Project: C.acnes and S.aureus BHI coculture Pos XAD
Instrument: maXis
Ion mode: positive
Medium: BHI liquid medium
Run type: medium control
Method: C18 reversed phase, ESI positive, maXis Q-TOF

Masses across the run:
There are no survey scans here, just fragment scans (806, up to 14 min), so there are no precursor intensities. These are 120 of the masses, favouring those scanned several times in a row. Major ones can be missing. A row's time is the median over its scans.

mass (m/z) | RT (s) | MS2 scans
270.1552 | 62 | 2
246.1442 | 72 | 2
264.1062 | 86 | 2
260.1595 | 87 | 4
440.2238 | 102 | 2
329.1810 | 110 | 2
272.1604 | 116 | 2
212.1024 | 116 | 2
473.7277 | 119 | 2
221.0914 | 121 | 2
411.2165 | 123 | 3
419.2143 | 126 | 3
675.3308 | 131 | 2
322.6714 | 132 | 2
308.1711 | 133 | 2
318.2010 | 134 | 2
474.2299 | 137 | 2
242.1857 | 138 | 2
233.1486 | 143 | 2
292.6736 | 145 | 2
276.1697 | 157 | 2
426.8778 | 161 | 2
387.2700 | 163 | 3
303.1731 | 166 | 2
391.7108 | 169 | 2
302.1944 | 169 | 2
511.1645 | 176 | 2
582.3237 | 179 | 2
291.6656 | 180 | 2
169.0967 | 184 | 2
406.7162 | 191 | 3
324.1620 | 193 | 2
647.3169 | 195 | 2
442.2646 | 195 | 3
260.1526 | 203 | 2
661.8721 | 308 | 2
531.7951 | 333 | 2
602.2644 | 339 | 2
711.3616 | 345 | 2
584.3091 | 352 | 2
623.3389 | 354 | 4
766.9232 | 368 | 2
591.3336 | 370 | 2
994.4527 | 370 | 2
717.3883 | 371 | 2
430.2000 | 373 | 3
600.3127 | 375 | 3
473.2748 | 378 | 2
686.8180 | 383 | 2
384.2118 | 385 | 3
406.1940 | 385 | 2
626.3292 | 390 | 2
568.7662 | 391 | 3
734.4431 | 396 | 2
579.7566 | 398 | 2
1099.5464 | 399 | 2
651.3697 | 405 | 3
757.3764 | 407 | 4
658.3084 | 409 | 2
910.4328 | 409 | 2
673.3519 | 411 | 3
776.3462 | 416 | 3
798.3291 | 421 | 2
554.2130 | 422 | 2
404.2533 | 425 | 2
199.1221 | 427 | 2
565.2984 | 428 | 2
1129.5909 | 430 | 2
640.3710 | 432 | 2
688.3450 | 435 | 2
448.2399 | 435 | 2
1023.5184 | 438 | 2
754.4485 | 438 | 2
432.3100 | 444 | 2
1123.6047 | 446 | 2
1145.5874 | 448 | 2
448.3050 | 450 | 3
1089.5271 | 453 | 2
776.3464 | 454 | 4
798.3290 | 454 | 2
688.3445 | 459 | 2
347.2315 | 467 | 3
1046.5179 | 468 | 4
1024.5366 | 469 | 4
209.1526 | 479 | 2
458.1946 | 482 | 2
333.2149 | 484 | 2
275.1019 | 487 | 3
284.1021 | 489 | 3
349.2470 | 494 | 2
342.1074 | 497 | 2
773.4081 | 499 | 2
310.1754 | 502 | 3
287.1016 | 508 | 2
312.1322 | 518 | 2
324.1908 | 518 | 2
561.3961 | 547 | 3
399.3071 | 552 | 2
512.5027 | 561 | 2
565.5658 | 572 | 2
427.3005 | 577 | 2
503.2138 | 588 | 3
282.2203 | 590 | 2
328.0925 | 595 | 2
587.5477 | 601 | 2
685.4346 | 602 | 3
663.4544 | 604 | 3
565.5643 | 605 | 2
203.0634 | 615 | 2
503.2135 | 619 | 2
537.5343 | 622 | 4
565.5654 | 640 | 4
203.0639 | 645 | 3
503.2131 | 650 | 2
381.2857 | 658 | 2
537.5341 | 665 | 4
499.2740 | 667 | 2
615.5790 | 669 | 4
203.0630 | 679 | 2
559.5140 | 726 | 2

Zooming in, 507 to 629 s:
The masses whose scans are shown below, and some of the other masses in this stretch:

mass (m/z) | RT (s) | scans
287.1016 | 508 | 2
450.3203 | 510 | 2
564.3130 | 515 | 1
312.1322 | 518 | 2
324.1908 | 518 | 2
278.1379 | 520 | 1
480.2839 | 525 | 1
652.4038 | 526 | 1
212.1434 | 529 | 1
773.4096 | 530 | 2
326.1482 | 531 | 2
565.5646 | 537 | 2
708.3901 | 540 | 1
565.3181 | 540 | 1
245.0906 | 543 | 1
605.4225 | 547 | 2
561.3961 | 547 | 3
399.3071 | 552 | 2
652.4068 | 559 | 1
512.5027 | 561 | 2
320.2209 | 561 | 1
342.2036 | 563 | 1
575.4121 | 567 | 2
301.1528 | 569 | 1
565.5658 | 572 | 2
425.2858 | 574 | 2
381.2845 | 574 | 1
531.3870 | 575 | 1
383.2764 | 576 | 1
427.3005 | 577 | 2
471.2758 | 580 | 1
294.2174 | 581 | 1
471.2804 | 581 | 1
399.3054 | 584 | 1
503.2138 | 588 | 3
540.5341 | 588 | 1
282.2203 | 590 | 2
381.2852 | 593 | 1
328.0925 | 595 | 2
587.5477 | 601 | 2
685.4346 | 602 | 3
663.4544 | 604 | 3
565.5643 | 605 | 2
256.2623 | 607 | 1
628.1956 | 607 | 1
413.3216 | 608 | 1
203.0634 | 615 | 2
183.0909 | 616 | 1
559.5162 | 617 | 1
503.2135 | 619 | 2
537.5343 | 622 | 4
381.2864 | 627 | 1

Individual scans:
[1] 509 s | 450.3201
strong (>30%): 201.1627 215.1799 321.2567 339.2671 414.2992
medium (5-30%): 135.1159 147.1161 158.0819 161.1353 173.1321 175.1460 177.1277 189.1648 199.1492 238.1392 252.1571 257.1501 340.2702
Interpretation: Formula C26H43NO5, ion [M+H]+. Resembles Glycoursodeoxycholic acid (C(C)(CCC(=O)NCC(=O)O)C1CCC2C3C(O)CC4CC(O)CCC4(C)C3CCC12C) but not peak for peak; possibly an isomer. Could also be glycodeoxycholic acid (CC(CCC(=O)NCC(=O)O)C1CCC2C3CCC4CC(O)CCC4(C)C3CC(O)C12C).

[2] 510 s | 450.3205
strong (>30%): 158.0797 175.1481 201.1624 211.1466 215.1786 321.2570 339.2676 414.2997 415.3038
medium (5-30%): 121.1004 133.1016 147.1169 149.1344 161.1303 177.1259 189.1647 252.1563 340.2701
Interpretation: Glycoursodeoxycholic acid, CC(CCC(=O)NCC(=O)O)C1CCC2C3C(O)CC4CC(O)CCC4(C)C3CCC12C or a close isomer (C26H43NO5, [M+H]+). (p = 0.99). Class: Steroids and steroid derivatives.
Candidates for C26H43NO5 [M+H]+, with the chance of each: Glycoursodeoxycholic acid, CC(CCC(=O)NCC(=O)O)C1CCC2C3C(O)CC4CC(O)CCC4(C)C3CCC12C, p=0.41; glycodeoxycholic acid, CC(CCC(=O)NCC(=O)O)C1CCC2C3CCC4CC(O)CCC4(C)C3CC(O)C12C, p=0.03; something else, p=0.56

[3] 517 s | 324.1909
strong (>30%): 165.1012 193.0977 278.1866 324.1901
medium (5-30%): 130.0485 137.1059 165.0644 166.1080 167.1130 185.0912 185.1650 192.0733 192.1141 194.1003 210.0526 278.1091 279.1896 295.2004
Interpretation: Likely formula C16H25N3O4 ([M+H]+, ion C16H26N3O4+). (p = 0.81)

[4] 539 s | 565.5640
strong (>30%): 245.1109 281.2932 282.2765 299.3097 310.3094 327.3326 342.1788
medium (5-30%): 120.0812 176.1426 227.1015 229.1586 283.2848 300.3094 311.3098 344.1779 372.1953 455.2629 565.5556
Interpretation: Tentative composition C36H73N2O2+.

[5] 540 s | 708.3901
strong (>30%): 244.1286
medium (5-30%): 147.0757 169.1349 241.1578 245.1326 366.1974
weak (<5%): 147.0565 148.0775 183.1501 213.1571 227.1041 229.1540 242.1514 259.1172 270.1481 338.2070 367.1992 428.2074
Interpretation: Tentative composition C38H54N5O8+. A better scan would help confirm this. (p = 0.68)

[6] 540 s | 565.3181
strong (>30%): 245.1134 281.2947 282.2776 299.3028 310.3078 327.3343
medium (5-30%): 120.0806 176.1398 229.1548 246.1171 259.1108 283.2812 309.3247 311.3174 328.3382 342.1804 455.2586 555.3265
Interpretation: Unassigned.

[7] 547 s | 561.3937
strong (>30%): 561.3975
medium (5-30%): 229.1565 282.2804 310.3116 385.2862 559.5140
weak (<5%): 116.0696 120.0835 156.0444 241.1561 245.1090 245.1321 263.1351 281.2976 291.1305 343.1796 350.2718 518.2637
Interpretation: Tentative composition C28H58NaO9+. A better scan would help confirm this.

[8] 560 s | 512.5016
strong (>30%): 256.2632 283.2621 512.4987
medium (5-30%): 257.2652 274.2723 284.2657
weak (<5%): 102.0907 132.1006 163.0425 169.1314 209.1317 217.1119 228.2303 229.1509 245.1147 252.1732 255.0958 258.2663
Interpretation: Ion formula C32H66NO3+; adduct and structure open. (p = 0.94)

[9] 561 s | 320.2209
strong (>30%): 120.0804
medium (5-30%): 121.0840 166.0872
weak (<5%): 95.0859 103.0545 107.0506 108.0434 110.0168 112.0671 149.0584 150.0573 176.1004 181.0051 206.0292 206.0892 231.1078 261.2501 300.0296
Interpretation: Neutral formula C19H29NO3 ([M+H]+); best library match Phe-C10:0, SMILES C(CC)CCCCCCC(=O)NC(Cc1ccccc1)C(=O)O.

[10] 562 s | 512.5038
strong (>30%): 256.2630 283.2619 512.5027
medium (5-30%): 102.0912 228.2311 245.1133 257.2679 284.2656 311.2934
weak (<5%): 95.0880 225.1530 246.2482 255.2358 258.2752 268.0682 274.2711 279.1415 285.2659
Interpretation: Ion formula C32H66NO3+; adduct and structure open. A better scan would help confirm this. (p = 0.94)

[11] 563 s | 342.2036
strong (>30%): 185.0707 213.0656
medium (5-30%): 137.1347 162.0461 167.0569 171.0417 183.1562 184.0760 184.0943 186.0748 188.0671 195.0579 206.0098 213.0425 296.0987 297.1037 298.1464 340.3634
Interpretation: Elutes with scan 9, and together they fit one molecule, C19H29NO3, as [M+H]+ there and [M+Na]+ here. The ion is then C19H29NNaO3+.

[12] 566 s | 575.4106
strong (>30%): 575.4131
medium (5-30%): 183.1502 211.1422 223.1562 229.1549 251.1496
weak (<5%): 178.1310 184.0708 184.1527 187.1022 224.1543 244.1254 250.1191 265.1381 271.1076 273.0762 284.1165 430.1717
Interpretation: Tentative composition C29H60NaO9+. Another ion of the same compound would help confirm this.

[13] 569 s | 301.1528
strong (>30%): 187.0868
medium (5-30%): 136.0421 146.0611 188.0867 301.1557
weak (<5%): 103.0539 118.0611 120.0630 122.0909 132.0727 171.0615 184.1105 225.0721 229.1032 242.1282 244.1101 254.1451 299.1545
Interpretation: Candidate ion formulas, none certain: C17H21N2O3+, score 0.22.

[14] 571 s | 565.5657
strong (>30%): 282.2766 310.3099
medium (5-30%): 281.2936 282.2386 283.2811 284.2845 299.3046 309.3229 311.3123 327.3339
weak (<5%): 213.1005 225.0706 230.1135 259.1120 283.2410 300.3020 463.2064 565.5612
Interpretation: [M+H]+ of C36H72N2O2; probably N-[2-(hexadecanoylamino)ethyl]octadecanamide, CCCCCCCCCCCCCCCCCC(=O)NCCNC(=O)CCCCCCCCCCCCCCC or a near isomer. (p = 0.72)

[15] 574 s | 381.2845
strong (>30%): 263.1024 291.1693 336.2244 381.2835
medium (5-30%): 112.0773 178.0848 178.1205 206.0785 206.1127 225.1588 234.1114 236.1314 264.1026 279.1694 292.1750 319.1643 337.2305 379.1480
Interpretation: Tentative composition C20H37N4O3+. A better scan would help confirm this. Much of the strong signal is not assigned to this ion.

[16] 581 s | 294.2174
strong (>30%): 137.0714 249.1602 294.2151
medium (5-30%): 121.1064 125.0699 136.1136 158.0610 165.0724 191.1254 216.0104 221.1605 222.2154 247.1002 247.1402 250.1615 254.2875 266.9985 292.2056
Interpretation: Neutral losses: C2H7N to 249.1602.

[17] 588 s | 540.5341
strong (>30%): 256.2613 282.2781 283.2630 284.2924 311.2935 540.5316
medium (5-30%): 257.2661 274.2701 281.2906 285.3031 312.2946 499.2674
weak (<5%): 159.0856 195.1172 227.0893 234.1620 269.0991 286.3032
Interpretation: Ion formula C34H70NO3+; adduct and structure open. (p = 0.99)

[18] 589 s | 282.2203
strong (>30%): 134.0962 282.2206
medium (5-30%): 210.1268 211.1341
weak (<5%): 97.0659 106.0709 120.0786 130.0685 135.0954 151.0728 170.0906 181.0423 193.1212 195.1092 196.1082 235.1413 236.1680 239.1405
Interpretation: Likely formula C20H27N ([M+H]+, ion C20H28N+). (p = 0.92). Class: Benzene and substituted derivatives. A better scan would help confirm this.
Candidates for C20H27N [M+H]+, with the chance of each: N-phenyl-4-(2,4,4-trimethylpentan-2-yl)aniline, CC(C)(C)CC(C)(C)c1ccc(Nc2ccccc2)cc1, p=0.29; DBDPA, CC(C)(C)c1ccc(Nc2ccc(C(C)(C)C)cc2)cc1, p=0.03; something else, p=0.68

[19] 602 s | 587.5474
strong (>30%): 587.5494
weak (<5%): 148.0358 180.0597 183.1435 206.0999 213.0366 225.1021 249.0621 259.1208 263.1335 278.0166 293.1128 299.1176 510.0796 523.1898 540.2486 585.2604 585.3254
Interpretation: Ion formula C36H72N2NaO2+; adduct and structure open. Another ion of the same compound would help confirm this.

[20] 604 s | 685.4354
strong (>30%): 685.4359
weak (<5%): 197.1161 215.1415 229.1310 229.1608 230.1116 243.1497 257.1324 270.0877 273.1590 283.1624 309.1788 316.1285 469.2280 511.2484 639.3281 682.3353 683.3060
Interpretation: Ion formula C42H63NaO4P+; adduct and structure open. Another ion of the same compound would help confirm this.

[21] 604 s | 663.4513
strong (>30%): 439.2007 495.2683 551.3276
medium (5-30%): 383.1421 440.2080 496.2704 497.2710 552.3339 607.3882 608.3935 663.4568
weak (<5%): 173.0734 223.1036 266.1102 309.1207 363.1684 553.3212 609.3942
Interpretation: [M+H]+ of C42H63O4P, probably Tris(2,4-di-tert-butylphenyl)phosphate, CC(C)(C)c1ccc(OP(=O)(Oc2ccc(C(C)(C)C)cc2C(C)(C)C)Oc2ccc(C(C)(C)C)cc2C(C)(C)C)c(C(C)(C)C)c1.

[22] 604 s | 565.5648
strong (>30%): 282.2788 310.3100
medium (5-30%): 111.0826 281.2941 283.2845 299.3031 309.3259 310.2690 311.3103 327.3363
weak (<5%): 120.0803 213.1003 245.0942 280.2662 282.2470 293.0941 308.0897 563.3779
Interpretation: [M+H]+ of C36H72N2O2; probably N-[2-(hexadecanoylamino)ethyl]octadecanamide, CCCCCCCCCCCCCCCCCC(=O)NCCNC(=O)CCCCCCCCCCCCCCC or a near isomer. (p = 0.71)

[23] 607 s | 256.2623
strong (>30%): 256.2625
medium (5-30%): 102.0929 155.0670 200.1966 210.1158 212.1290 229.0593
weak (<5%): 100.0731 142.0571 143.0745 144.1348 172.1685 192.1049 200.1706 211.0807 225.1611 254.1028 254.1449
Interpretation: Tentative composition C16H34NO+. A better scan would help confirm this.

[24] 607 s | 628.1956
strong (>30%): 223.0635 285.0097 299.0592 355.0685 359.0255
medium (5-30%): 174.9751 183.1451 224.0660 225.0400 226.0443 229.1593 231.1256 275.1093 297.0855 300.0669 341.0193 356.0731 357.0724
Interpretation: Reads as siloxane background ion. A better scan would help confirm this. (p = 0.93)

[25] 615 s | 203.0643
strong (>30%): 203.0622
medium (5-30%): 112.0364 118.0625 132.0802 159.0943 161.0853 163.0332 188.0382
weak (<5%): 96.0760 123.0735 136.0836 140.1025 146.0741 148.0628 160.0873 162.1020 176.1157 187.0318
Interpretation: Ion formula C11H11N2S+; adduct and structure open. A better scan would help confirm this.

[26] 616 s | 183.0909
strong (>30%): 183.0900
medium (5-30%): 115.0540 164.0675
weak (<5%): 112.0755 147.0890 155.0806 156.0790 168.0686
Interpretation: Tentatively Harman, Cc1nccc2c1[nH]c1ccccc12 (C12H10N2, [M+H]+).

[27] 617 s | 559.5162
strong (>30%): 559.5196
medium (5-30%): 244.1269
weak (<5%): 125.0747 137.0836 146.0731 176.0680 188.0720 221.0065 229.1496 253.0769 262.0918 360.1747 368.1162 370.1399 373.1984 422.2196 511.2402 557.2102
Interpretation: Tentative composition C34H68N2NaO2+. Another ion of the same compound would help confirm this.

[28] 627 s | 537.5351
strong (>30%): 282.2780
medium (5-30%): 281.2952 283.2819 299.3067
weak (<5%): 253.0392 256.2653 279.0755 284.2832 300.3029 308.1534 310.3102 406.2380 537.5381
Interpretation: [M+H]+ of C34H68N2O2; a weak lead is N-[2-(hexadecanoylamino)ethyl]hexadecanamide, CCCCCCCCCCCCCCCC(=O)NCCNC(=O)CCCCCCCCCCCCCCC or something close to it. (p = 0.68)

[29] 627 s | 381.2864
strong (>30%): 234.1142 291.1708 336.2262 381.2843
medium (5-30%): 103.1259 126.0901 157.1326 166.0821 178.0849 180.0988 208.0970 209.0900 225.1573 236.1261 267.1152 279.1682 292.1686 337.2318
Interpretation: Likely formula C20H36N4O3 ([M+H]+, ion C20H37N4O3+).

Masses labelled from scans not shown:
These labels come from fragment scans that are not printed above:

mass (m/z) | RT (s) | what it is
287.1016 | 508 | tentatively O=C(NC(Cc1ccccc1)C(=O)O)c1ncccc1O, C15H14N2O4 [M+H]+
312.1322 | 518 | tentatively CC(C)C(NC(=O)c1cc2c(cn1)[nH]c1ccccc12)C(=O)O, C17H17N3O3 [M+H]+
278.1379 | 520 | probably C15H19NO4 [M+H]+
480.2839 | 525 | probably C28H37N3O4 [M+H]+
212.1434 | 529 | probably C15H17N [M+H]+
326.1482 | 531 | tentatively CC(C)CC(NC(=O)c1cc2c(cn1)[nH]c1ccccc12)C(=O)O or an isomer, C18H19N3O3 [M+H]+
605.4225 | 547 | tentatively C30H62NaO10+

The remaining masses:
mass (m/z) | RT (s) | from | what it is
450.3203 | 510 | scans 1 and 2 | Glycoursodeoxycholic acid or an isomer, C26H43NO5 [M+H]+
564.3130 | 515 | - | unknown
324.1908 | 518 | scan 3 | probably C16H25N3O4 [M+H]+
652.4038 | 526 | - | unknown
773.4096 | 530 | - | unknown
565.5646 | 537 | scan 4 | tentatively C36H73N2O2+
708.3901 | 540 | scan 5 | tentatively C38H54N5O8+
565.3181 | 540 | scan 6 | unknown
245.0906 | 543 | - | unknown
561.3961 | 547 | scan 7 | tentatively C28H58NaO9+
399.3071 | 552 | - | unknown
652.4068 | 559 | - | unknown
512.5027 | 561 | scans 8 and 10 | C32H66NO3+
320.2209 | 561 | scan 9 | putatively Phe-C10:0, C19H29NO3 [M+H]+
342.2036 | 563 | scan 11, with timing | probably [M+Na]+ of the molecule that gives 320.2209 (putatively Phe-C10:0)
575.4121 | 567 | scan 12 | tentatively C29H60NaO9+
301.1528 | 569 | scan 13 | unknown
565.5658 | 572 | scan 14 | likely N-[2-(hexadecanoylamino)ethyl]octadecanamide or an isomer, C36H72N2O2 [M+H]+, usually a lab contaminant
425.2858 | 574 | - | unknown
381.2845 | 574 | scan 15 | tentatively C20H37N4O3+ (the spectrum may be mixed)
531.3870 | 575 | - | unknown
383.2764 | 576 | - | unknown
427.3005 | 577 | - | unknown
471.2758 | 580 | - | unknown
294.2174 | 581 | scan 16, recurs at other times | unknown (perhaps background, or a peak's tail)
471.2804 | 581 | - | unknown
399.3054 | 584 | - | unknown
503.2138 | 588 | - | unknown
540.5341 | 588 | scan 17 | C34H70NO3+
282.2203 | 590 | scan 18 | probably C20H27N [M+H]+
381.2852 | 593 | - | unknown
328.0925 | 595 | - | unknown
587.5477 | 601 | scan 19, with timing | probably [M+Na]+ of the molecule that gives 565.5643 (likely N-[2-(hexadecanoylamino)ethyl]octadecanamide or an isomer), usually a lab contaminant
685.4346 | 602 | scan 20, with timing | probably [M+Na]+ of the molecule that gives 663.4544 (likely Tris(2,4-di-tert-butylphenyl)phosphate), usually a lab contaminant
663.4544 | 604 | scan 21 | likely Tris(2,4-di-tert-butylphenyl)phosphate, C42H63O4P [M+H]+, usually a lab contaminant
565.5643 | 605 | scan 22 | likely N-[2-(hexadecanoylamino)ethyl]octadecanamide or an isomer, C36H72N2O2 [M+H]+, usually a lab contaminant
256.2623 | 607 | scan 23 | tentatively C16H34NO+
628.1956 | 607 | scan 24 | probably a siloxane background ion
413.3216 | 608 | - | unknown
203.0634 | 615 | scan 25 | probably C11H11N2S+
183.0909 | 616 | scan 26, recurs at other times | tentatively Harman, C12H10N2 [M+H]+ (perhaps background, or a peak's tail)
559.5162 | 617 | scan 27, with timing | probably [M+Na]+ of the molecule that gives 537.5343 (tentatively N-[2-(hexadecanoylamino)ethyl]hexadecanamide or an isomer), usually a lab contaminant
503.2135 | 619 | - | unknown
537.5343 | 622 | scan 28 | tentatively N-[2-(hexadecanoylamino)ethyl]hexadecanamide or an isomer, C34H68N2O2 [M+H]+, usually a lab contaminant
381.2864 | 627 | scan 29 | probably C20H36N4O3 [M+H]+

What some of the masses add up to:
- At 561 s, 2 masses probably come from one molecule, putatively Phe-C10:0 (C19H29NO3): 320.2209 [M+H]+ and 342.2036 [M+Na]+.
- At 604 s, 2 masses probably come from one molecule, likely Tris(2,4-di-tert-butylphenyl)phosphate (C42H63O4P), usually a lab contaminant: 663.4544 [M+H]+ and 685.4346 [M+Na]+.
- At 605 s, 2 masses probably come from one molecule, likely N-[2-(hexadecanoylamino)ethyl]octadecanamide or an isomer (C36H72N2O2), usually a lab contaminant: 565.5643 [M+H]+ and 587.5477 [M+Na]+.
- At 622 s, 2 masses probably come from one molecule, tentatively N-[2-(hexadecanoylamino)ethyl]hexadecanamide or an isomer (C34H68N2O2), usually a lab contaminant: 537.5343 [M+H]+ and 559.5162 [M+Na]+.